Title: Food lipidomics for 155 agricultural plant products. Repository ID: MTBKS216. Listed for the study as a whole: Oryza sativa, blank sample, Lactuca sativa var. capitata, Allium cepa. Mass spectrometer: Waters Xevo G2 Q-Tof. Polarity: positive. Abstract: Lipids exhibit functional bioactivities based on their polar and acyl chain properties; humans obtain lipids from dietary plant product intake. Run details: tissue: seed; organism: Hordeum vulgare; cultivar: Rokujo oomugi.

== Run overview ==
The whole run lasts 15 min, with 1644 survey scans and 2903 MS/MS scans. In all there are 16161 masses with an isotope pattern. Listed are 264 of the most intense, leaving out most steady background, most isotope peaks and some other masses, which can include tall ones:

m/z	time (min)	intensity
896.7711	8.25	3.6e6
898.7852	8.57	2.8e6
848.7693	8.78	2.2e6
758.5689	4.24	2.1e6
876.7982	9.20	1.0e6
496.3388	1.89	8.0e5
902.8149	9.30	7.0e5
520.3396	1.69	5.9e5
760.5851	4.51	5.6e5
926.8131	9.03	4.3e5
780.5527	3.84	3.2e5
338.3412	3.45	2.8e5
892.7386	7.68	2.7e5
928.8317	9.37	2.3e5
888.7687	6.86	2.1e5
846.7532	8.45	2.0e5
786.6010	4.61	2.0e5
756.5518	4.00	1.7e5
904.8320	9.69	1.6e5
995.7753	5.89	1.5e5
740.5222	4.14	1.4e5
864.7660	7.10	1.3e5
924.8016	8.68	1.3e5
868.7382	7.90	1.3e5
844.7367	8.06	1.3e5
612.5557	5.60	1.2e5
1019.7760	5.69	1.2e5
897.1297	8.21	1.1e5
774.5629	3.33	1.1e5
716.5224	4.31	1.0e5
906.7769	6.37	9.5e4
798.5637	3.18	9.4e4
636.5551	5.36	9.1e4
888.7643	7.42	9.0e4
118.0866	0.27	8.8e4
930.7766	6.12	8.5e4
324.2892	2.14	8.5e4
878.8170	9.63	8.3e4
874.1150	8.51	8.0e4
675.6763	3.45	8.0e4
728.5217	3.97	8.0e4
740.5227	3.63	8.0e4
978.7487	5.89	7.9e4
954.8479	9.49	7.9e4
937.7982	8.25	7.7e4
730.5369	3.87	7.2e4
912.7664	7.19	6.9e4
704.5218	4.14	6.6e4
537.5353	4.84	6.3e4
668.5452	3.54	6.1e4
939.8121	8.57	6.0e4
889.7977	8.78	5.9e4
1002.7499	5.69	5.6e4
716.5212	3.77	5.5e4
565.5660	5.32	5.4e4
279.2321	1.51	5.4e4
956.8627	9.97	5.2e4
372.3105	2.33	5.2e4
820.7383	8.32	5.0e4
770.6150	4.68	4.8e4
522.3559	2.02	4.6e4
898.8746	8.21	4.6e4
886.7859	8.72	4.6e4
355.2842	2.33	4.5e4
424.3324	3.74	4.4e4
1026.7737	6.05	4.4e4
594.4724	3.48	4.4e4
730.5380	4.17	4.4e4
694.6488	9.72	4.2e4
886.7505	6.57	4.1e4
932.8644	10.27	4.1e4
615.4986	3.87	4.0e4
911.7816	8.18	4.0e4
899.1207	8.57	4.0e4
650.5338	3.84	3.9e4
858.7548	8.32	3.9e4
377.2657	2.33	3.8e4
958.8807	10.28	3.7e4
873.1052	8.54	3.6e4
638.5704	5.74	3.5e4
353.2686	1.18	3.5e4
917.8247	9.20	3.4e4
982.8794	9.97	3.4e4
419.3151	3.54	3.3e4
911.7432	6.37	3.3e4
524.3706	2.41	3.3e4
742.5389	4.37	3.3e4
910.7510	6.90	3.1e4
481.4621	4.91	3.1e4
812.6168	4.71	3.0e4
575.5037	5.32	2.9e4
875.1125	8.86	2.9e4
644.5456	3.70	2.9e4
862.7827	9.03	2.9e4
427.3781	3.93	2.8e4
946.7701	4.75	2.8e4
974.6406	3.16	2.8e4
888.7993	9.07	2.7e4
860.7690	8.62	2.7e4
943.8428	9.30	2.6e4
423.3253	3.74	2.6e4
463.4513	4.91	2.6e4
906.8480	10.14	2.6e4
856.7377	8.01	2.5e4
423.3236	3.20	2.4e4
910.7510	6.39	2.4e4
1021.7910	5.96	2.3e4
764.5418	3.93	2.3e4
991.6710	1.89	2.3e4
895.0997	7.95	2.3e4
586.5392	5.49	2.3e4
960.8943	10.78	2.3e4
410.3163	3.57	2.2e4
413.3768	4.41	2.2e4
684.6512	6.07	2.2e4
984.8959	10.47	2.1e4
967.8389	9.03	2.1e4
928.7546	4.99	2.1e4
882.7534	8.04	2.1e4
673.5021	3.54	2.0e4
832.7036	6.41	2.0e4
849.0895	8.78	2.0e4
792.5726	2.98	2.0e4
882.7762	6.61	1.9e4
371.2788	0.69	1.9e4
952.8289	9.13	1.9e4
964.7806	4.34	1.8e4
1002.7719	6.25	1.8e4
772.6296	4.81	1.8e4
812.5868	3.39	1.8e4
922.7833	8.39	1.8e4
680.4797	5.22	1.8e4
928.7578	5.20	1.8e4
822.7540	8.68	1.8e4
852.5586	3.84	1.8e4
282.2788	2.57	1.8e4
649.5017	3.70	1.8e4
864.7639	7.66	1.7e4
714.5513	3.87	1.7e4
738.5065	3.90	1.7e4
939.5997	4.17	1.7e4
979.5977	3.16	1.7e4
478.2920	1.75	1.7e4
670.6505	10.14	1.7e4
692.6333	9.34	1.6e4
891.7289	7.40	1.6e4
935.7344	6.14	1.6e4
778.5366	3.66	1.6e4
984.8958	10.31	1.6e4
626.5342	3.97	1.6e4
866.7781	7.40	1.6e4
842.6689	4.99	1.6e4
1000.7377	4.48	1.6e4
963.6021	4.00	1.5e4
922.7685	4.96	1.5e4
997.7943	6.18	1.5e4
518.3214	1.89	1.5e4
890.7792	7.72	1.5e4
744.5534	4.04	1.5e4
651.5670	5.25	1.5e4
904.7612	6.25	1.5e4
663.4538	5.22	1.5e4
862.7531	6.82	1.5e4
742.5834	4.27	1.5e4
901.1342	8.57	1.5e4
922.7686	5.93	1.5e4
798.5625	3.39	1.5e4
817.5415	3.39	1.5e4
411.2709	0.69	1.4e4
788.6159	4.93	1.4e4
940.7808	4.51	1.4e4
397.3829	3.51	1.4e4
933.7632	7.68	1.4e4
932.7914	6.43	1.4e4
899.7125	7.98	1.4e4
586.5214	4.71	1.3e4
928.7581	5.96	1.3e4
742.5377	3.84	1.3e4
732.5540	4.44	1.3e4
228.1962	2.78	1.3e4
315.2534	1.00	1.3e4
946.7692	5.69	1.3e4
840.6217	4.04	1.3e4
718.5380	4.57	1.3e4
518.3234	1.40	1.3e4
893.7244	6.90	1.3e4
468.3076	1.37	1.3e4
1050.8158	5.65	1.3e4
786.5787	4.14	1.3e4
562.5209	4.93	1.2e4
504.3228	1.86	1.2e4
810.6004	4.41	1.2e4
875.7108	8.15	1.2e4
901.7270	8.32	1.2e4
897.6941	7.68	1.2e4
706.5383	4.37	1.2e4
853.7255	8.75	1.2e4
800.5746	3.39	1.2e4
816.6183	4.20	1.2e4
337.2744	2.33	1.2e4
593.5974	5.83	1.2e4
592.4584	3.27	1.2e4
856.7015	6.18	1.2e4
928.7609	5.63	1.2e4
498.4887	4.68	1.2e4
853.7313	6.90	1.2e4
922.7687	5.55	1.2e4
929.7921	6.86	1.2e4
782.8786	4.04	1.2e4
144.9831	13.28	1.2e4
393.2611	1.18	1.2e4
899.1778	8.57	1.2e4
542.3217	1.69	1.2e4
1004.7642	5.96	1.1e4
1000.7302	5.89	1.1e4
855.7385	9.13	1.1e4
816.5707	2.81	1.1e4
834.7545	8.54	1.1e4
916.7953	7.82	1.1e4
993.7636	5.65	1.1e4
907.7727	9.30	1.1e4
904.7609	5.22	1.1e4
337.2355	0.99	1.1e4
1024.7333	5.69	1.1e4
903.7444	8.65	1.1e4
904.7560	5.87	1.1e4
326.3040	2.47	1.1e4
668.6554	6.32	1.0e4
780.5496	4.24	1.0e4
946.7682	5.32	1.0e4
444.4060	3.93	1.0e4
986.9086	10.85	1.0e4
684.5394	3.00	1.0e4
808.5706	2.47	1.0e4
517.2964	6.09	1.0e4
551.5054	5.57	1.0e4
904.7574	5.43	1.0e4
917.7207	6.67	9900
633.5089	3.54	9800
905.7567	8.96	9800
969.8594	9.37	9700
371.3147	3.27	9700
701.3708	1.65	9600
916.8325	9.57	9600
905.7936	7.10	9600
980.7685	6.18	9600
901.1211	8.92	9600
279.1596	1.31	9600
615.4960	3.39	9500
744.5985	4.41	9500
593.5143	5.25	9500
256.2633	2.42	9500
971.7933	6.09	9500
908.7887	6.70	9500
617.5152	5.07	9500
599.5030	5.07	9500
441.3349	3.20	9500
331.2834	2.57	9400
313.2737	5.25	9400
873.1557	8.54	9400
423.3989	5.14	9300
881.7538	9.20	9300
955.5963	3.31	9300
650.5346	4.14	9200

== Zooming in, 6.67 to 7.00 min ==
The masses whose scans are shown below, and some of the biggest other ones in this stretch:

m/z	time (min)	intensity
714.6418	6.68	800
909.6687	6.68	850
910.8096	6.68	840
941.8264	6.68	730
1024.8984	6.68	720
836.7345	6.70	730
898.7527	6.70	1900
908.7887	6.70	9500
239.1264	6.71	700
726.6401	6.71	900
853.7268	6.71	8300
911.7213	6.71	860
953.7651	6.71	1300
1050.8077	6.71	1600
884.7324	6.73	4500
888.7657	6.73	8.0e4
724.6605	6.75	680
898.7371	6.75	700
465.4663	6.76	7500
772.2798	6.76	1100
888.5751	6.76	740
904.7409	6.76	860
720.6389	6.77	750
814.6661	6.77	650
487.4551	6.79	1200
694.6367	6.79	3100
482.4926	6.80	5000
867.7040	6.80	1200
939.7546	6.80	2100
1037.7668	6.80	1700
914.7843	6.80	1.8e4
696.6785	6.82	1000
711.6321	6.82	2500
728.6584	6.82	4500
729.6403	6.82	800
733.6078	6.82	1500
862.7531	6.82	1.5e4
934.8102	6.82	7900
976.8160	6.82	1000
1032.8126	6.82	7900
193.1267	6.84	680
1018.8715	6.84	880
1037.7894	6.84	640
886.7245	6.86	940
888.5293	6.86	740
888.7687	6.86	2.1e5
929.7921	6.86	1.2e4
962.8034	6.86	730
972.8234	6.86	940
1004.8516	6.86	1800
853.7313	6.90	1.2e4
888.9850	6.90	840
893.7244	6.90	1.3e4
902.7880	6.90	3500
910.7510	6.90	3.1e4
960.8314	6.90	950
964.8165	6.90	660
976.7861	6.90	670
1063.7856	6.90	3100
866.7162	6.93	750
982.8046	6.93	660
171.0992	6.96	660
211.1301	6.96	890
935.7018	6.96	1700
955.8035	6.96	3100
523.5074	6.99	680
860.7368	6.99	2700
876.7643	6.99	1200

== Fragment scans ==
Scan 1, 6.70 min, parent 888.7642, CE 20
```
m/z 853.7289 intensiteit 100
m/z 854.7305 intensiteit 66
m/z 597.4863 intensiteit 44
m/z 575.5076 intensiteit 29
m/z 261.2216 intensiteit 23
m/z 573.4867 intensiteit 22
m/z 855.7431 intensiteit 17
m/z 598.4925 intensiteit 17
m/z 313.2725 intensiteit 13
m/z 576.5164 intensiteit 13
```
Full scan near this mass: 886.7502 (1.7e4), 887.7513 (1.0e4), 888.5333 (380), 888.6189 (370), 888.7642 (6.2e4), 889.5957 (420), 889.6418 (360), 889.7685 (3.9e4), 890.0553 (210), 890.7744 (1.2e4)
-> Composition C55H102NO7+; not identified further. (p = 0.99) Likely class: Glycerolipids.

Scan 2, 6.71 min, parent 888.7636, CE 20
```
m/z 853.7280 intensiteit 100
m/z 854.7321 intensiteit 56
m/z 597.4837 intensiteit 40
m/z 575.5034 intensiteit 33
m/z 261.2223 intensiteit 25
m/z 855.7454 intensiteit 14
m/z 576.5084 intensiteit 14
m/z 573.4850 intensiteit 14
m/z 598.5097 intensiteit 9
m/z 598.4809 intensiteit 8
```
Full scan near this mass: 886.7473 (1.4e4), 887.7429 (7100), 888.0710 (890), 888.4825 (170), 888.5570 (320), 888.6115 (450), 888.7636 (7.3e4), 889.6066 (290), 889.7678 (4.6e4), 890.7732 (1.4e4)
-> Fragments: 853.7280 C55H97O6+, 575.5034 C37H67O4+, 573.4850 C37H65O4+, 261.2223 C18H29O+. Ion C55H102NO7+, likely [M+NH4]+ of C55H98O7; structure open. (p = 0.94) Likely class: Glycerolipids.

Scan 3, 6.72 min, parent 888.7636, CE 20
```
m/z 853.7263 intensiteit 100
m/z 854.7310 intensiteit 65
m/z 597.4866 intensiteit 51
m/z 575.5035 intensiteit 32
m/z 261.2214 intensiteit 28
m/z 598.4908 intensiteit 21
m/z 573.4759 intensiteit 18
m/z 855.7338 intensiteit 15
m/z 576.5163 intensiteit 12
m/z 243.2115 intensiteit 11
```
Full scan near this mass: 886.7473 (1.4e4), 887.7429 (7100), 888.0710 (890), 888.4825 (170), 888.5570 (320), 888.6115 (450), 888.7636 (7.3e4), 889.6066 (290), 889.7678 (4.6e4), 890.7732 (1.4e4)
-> Assigned ions: 853.7263 C55H97O6+, 576.5163 C33H70NO6+, 575.5035 C37H67O4+, 261.2214 C18H29O+. Ion C55H102NO7+, likely [M+NH4]+ of C55H98O7; structure open. (p = 0.91) Likely class: Glycerolipids.

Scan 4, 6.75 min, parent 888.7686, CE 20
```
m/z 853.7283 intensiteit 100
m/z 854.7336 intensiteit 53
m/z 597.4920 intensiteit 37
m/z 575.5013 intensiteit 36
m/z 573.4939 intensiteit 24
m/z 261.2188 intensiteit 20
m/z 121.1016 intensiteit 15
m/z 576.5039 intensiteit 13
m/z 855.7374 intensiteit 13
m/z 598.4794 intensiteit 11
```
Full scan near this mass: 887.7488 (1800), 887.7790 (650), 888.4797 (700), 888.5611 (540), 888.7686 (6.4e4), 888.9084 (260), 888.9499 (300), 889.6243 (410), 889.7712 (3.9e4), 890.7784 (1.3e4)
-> Peaks explained: 853.7283 C55H97O6+, 575.5013 C37H67O4+, 121.1016 C9H13+. Composition C55H102NO7+; not identified further. (p = 0.99) Likely class: Glycerolipids.

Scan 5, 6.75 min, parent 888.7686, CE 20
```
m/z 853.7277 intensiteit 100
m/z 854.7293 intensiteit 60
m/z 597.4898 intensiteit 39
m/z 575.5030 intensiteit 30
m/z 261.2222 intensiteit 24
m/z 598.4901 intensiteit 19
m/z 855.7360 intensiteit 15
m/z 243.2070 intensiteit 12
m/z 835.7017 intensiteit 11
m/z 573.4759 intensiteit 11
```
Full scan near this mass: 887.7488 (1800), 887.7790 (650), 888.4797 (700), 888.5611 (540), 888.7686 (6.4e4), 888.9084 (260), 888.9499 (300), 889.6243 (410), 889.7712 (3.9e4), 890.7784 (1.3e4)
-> Composition C55H102NO7+; not identified further. (p = 0.98) Likely class: Glycerolipids.

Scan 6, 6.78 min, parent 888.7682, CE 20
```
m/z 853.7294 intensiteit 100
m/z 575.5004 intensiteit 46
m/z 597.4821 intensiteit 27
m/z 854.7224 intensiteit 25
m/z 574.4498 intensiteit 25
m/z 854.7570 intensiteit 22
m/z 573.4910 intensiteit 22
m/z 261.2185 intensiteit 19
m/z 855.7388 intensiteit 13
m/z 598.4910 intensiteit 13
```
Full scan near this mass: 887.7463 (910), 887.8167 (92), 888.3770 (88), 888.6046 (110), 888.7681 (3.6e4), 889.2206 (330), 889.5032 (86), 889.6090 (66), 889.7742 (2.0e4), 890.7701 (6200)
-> Assigned ions: 853.7294 C55H97O6+, 575.5004 C37H67O4+. Composition C55H102NO7+; not identified further. (p = 0.98) Likely class: Glycerolipids.

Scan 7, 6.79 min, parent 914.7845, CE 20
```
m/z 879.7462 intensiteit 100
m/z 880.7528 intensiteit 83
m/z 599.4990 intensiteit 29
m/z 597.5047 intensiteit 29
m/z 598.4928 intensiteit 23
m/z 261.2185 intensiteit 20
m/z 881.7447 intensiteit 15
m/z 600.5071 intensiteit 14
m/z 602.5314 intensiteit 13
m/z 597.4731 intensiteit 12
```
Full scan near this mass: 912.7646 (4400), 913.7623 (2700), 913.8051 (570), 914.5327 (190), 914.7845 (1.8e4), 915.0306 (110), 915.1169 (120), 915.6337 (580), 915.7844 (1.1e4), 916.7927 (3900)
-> Fragment formulas: 879.7462 C57H99O6+, 602.5314 C35H72NO6+, 599.4990 C39H67O4+. Tentative: TG 54:5;O (C57H100O7, [M+NH4]+). Belongs to triacylglycerol.

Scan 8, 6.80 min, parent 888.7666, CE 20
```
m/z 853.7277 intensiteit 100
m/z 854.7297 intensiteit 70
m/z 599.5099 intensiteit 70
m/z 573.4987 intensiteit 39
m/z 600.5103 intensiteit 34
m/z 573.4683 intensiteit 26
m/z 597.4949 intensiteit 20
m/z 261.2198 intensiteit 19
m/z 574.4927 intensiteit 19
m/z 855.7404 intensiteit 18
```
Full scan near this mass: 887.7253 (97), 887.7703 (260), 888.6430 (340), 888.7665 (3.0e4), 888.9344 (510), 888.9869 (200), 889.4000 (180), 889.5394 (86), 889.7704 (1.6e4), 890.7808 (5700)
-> Fragments: 854.7297 C54H96NO6+, 853.7277 C55H97O6+, 573.4683 C33H65O7+, 261.2198 C18H29O+. Composition C55H102NO7+; not identified further. (p = 0.98) Likely class: Glycerolipids.

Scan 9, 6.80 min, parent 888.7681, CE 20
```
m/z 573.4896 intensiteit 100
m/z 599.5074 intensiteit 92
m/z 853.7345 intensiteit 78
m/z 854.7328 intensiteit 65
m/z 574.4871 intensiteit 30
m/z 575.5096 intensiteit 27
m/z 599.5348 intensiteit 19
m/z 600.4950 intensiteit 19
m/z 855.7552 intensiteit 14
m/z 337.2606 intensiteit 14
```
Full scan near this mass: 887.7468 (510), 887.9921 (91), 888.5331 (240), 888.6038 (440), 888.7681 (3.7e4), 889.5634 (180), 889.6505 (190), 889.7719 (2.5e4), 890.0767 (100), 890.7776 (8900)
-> Composition C55H102NO7+; not identified further. (p = 0.98) Likely class: Glycerolipids.

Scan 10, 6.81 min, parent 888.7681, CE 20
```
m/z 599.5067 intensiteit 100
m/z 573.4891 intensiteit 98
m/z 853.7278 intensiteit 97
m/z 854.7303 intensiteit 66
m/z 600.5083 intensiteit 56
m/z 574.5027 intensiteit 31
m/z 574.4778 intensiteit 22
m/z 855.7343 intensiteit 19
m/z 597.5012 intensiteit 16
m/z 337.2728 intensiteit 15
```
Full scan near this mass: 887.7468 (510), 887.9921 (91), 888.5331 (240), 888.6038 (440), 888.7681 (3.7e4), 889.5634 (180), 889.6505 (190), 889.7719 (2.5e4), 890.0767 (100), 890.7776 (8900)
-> Composition C55H102NO7+; not identified further. (p = 0.98) Likely class: Glycerolipids.

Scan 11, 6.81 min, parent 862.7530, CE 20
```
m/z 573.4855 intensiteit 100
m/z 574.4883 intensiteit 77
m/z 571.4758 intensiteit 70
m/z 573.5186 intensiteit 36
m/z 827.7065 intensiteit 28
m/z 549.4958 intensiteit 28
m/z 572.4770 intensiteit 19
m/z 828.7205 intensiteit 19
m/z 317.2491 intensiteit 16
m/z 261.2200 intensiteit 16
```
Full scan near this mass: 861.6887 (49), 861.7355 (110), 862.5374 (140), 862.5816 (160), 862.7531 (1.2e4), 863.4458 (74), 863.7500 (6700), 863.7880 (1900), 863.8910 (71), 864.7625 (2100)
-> Formula: undetermined. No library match.

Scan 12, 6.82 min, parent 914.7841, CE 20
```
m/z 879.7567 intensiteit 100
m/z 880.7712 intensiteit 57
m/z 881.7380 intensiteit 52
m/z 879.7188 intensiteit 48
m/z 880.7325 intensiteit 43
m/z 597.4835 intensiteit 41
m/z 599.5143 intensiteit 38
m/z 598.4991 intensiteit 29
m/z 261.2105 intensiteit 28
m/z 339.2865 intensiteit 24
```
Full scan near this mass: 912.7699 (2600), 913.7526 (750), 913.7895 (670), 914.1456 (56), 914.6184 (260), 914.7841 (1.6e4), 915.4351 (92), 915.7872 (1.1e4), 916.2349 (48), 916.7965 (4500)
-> Ion formula probably C57H104NO7+.

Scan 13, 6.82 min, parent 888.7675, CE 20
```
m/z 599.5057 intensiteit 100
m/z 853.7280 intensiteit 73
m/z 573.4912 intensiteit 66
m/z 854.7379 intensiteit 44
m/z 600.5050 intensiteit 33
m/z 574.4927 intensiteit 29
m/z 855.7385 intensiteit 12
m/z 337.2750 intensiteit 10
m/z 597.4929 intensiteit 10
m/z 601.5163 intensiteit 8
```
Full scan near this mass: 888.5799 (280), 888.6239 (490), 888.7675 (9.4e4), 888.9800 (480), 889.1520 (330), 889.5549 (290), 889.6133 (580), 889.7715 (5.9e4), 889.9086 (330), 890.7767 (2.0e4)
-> Assigned product ions: 853.7280 C55H97O6+, 599.5057 C39H67O4+, 573.4912 C37H65O4+, 337.2750 C21H37O3+. Ion C55H102NO7+, likely [M+NH4]+ of C55H98O7; structure open. (p = 0.94) Likely class: Glycerolipids.

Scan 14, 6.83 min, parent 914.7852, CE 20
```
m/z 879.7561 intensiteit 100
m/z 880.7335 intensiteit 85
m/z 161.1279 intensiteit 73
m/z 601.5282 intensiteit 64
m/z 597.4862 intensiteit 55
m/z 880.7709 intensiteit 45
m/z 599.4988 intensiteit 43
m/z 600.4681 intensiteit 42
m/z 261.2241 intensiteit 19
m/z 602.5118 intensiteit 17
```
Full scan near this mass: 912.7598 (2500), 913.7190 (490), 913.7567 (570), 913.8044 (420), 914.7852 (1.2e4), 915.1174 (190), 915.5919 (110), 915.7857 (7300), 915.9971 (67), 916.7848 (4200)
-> Composition C57H104NO7+; not identified further. This scan alone may not settle the call.

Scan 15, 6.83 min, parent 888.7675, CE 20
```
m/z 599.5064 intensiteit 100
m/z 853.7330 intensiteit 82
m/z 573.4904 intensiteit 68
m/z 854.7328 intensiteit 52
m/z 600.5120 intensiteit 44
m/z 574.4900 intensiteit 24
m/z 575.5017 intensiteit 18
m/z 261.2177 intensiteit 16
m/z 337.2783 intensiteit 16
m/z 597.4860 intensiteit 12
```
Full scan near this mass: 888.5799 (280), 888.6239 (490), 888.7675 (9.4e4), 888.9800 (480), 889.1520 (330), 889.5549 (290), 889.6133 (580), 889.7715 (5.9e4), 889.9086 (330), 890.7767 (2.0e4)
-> Ion C55H102NO7+, likely [M+NH4]+ of C55H98O7; structure open. (p = 0.95) Likely class: Glycerolipids.

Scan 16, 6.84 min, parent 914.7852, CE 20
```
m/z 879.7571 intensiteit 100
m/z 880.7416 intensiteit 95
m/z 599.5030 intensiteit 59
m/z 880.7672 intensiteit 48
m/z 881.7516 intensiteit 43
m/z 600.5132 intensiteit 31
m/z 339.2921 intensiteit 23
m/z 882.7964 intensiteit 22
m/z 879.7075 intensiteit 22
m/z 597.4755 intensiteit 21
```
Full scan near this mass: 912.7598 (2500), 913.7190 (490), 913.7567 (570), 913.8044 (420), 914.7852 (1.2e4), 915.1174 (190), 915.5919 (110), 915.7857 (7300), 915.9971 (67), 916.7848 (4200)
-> Peaks explained: 880.7416 C56H98NO6+, 599.5030 C39H67O4+. Ion formula probably C57H104NO7+. (p = 0.74) Likely class: Glycerolipids.

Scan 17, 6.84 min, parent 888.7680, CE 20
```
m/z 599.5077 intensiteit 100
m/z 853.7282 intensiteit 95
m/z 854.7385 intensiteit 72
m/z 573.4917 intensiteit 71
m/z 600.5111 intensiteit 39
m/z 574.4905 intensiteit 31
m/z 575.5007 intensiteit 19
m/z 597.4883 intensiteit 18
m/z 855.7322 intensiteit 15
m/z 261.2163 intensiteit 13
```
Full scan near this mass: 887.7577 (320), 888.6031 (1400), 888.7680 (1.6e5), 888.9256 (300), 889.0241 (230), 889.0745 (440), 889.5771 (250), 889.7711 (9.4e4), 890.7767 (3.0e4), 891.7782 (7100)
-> Ion C55H102NO7+, likely [M+NH4]+ of C55H98O7; structure open. (p = 0.96) Likely class: Glycerolipids.

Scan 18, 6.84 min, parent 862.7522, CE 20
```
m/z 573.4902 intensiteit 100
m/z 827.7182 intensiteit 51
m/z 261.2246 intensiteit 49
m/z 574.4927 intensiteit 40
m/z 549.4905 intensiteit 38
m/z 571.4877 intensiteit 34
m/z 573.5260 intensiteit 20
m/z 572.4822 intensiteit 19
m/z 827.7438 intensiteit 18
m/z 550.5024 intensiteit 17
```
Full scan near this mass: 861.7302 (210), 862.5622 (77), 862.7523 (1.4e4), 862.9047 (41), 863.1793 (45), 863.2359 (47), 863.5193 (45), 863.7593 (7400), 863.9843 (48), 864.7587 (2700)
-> Losses from the precursor: H2O + NH3 to 827.7182. Ion formula probably C53H100NO7+. The call may need more than this one scan. (p = 0.60)

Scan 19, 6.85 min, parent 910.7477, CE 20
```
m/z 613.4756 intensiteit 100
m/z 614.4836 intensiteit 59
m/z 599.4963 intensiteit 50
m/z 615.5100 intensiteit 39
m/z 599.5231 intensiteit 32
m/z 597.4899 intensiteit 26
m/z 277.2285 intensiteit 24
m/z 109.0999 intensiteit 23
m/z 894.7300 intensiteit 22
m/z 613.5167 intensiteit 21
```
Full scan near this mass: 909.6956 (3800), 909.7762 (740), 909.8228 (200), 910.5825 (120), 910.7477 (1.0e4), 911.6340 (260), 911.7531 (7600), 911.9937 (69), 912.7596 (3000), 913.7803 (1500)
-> Composition C55H101NNaO7+; not identified further. Another ion of the same compound would help confirm this. (p = 0.96)

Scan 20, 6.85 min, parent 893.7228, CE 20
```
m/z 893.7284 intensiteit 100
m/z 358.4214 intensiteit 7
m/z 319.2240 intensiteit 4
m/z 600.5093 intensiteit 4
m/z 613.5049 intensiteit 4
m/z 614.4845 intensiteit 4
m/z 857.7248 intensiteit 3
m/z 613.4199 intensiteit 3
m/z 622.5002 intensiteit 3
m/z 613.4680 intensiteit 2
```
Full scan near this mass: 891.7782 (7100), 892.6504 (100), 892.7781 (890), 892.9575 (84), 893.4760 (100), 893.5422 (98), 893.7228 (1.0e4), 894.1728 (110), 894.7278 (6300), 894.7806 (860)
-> Comes out with scan 13, and together they fit one molecule, C55H98O7, as [M+NH4]+ there and [M+Na]+ here. Going by this scan only: Composition C57H97O7+; not identified further. Another ion of the same compound would help confirm this.

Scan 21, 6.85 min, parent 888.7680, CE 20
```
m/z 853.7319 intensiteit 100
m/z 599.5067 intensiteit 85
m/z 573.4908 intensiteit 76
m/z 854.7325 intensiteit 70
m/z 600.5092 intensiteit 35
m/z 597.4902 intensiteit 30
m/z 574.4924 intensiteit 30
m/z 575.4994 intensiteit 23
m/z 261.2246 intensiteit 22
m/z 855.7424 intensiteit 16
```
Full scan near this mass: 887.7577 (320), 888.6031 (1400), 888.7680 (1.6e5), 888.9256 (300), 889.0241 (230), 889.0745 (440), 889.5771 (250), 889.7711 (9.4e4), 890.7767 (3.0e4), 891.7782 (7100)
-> Peaks explained: 853.7319 C55H97O6+, 599.5067 C39H67O4+, 573.4908 C37H65O4+. Ion C55H102NO7+, likely [M+NH4]+ of C55H98O7; structure open. (p = 0.97) Likely class: Glycerolipids.

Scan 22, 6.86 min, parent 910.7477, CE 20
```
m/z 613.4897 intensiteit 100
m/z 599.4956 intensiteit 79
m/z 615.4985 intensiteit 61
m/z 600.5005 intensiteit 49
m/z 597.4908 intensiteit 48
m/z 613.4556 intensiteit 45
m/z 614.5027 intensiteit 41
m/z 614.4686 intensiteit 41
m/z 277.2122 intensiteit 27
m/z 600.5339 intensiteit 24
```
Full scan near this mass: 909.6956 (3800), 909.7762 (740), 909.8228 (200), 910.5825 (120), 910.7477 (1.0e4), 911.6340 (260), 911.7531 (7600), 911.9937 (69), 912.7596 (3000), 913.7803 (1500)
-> Composition C55H101NNaO7+; not identified further. Another ion of the same compound would help confirm this. (p = 0.96)

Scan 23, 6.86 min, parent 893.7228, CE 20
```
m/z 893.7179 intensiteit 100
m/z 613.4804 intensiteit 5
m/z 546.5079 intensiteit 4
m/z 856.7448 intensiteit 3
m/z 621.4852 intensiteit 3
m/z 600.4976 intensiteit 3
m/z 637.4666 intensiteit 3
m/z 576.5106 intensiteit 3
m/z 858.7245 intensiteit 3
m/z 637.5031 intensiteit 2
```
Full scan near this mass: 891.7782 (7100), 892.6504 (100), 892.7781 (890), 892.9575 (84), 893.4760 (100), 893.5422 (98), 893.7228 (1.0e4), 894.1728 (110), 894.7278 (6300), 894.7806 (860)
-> Appears at about the same time as scan 13, and the two masses fit one molecule, C55H98O7, as [M+NH4]+ there and [M+Na]+ here. Without that clue: Composition C57H97O7+; not identified further. Another ion of the same compound would help confirm this.

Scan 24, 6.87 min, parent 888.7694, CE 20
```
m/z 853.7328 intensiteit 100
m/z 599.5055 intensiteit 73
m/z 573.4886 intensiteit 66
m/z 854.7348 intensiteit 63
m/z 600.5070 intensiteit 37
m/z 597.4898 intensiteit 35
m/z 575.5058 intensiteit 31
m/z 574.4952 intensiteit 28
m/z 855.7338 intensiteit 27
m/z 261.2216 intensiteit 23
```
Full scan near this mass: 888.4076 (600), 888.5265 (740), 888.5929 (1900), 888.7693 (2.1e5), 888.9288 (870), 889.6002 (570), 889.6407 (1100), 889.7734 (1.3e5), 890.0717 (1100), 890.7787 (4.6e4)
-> Assigned product ions: 853.7328 C55H97O6+, 599.5055 C39H67O4+. Composition C55H102NO7+; not identified further. (p = 0.98) Likely class: Glycerolipids.

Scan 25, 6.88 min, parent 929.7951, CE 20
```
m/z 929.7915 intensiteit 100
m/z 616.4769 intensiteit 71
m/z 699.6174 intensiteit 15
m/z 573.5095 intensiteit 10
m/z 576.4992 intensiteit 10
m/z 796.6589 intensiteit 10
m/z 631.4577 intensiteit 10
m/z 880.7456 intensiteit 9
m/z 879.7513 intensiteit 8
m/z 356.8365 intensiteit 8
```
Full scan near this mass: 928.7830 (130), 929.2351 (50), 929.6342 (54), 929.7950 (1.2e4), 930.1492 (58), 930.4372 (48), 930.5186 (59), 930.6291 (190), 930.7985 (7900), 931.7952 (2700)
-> Ion formula probably C57H105N2O7+. Another ion of the same compound would help confirm this. (p = 0.64)

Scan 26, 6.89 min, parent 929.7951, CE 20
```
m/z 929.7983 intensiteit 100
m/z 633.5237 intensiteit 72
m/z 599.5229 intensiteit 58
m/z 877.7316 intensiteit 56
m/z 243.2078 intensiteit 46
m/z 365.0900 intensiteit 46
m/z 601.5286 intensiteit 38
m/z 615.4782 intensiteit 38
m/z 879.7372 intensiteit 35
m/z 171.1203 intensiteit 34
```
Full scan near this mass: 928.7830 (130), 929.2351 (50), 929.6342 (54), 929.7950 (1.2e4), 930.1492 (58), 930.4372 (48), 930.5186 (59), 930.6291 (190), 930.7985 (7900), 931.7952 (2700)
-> Fragment formulas: 633.5237 C43H69O3+, 615.4782 C42H63O3+, 599.5229 C43H67O+. Ion formula probably C62H105O5+.

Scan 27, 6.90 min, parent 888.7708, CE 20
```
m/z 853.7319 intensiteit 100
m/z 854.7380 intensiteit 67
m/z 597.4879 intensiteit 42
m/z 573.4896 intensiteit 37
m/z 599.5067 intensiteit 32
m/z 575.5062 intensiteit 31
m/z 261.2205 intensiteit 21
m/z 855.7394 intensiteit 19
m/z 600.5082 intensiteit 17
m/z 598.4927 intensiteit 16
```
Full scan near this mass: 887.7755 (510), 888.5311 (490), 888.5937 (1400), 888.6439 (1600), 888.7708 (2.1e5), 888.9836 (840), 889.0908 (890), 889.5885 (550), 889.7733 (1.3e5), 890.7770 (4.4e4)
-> Ion C55H102NO7+, likely [M+NH4]+ of C55H98O7; structure open. (p = 0.98) Likely class: Glycerolipids.

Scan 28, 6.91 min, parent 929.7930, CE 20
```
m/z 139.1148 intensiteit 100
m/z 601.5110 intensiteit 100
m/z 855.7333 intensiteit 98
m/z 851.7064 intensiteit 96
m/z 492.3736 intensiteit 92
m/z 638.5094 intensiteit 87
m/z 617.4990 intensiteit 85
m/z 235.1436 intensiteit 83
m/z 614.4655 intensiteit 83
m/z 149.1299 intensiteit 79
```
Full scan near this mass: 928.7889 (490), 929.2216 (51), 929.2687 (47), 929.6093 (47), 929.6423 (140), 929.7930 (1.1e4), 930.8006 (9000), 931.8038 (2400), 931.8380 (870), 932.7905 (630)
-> Ion formula probably C57H105N2O7+. Another ion of the same compound would help confirm this. (p = 0.63)

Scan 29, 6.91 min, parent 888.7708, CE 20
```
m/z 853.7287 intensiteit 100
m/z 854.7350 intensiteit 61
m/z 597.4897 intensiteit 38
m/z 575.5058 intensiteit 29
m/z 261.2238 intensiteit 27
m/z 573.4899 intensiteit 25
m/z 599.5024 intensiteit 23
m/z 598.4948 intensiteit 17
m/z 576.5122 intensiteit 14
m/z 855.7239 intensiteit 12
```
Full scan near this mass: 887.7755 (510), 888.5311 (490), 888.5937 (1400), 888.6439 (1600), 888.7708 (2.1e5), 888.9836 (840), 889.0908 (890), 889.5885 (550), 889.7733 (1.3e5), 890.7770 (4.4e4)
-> Ion C55H102NO7+, likely [M+NH4]+ of C55H98O7; structure open. (p = 0.92) Likely class: Glycerolipids.

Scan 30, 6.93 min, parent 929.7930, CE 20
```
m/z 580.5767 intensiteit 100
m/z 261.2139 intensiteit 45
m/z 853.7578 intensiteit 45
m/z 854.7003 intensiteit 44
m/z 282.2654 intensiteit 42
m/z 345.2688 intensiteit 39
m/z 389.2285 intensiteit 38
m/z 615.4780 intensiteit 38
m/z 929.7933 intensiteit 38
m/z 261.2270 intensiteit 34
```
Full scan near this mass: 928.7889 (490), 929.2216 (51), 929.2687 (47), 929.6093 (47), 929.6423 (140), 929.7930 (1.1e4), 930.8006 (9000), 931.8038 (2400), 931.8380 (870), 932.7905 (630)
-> Ion formula probably C57H105N2O7+. Another ion of the same compound would help confirm this. (p = 0.70)

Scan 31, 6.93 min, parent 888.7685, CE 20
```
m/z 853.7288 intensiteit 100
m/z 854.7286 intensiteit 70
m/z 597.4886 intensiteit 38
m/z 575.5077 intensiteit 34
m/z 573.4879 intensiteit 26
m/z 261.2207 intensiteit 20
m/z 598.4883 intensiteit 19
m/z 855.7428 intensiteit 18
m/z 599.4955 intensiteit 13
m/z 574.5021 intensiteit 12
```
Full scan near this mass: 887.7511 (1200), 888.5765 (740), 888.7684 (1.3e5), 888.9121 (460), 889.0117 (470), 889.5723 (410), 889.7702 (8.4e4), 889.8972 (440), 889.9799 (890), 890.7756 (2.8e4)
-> Composition C55H102NO7+; not identified further. (p = 0.99) Likely class: Glycerolipids.

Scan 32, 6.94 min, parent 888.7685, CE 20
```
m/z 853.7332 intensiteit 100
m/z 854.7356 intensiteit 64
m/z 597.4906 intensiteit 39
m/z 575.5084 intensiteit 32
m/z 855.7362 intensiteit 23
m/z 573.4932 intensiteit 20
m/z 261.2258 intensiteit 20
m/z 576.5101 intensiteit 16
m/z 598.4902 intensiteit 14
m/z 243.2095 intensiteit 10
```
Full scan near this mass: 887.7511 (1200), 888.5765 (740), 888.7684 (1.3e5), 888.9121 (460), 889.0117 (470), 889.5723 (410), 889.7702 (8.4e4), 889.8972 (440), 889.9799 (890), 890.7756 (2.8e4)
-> Losses from the precursor: H2O + NH3 to 853.7332. Ion C55H102NO7+, likely [M+NH4]+ of C55H98O7; structure open. (p = 0.90) Likely class: Glycerolipids.

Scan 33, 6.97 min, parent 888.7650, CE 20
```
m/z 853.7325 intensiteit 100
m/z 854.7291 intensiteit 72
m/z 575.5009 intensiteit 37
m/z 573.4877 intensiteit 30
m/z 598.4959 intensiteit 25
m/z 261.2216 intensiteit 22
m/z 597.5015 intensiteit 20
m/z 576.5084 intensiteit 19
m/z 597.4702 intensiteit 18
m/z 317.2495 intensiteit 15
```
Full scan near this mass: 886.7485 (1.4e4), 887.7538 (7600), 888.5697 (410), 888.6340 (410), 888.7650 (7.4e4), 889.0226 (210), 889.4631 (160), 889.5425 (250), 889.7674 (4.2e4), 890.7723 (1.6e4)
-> Losses from the precursor: H2O + NH3 to 853.7325. Fragment formulas: 854.7291 C54H96NO6+, 853.7325 C55H97O6+, 575.5009 C37H67O4+. Ion formula probably C55H102NO7+. (p = 0.74) Likely class: Glycerolipids.

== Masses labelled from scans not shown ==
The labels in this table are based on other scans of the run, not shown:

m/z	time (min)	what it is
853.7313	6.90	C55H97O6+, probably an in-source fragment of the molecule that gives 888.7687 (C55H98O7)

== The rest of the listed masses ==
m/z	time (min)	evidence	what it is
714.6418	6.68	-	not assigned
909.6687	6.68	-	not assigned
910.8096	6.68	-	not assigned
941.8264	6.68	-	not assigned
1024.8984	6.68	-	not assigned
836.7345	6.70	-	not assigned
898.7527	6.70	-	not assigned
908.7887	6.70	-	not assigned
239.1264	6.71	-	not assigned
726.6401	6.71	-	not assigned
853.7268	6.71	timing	probably [M+H-H2O]+ of the molecule that gives 888.7657 (C55H98O7)
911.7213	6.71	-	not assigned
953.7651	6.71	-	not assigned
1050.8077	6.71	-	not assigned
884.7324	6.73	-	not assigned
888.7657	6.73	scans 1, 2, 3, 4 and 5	probably C55H98O7 [M+NH4]+
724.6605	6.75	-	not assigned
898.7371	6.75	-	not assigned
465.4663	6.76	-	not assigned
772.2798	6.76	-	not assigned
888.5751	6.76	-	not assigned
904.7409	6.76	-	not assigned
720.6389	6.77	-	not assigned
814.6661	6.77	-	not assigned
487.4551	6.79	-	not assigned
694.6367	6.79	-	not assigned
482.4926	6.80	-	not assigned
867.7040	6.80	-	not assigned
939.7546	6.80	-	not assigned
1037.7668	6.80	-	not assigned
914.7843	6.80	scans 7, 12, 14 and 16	tentatively TG 54:5;O or an isomer, C57H100O7 [M+NH4]+
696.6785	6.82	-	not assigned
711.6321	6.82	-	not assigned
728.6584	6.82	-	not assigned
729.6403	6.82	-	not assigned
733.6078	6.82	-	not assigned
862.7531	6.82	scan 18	tentatively C53H100NO7+
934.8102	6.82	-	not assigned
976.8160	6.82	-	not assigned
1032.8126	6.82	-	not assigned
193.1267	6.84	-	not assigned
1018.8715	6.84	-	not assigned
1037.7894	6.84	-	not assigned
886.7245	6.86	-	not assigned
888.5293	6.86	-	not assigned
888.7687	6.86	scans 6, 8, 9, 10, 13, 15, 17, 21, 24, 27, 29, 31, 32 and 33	probably C55H98O7 [M+NH4]+
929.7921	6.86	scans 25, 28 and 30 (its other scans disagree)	tentatively C57H105N2O7+
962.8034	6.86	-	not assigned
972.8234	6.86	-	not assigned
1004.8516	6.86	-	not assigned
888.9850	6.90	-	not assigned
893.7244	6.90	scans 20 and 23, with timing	probably C57H97O7+, though it may just be [M+Na]+ of the molecule that gives 888.7687 (C55H98O7)
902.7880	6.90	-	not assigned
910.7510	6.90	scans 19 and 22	probably C55H101NNaO7+
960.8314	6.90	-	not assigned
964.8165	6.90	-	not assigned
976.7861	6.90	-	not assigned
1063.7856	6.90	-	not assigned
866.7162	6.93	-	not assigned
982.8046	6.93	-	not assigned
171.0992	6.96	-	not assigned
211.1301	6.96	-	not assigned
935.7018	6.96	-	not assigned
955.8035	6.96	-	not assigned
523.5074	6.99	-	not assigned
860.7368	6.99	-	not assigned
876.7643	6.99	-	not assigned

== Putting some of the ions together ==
- At 6.73 min, 2 masses probably come from one molecule, C55H98O7: 888.7657 [M+NH4]+ and 853.7268 [M+H-H2O]+.
- At 6.86 min, 2 masses probably come from one molecule, C55H98O7: 888.7687 [M+NH4]+ and 853.7313 fragment.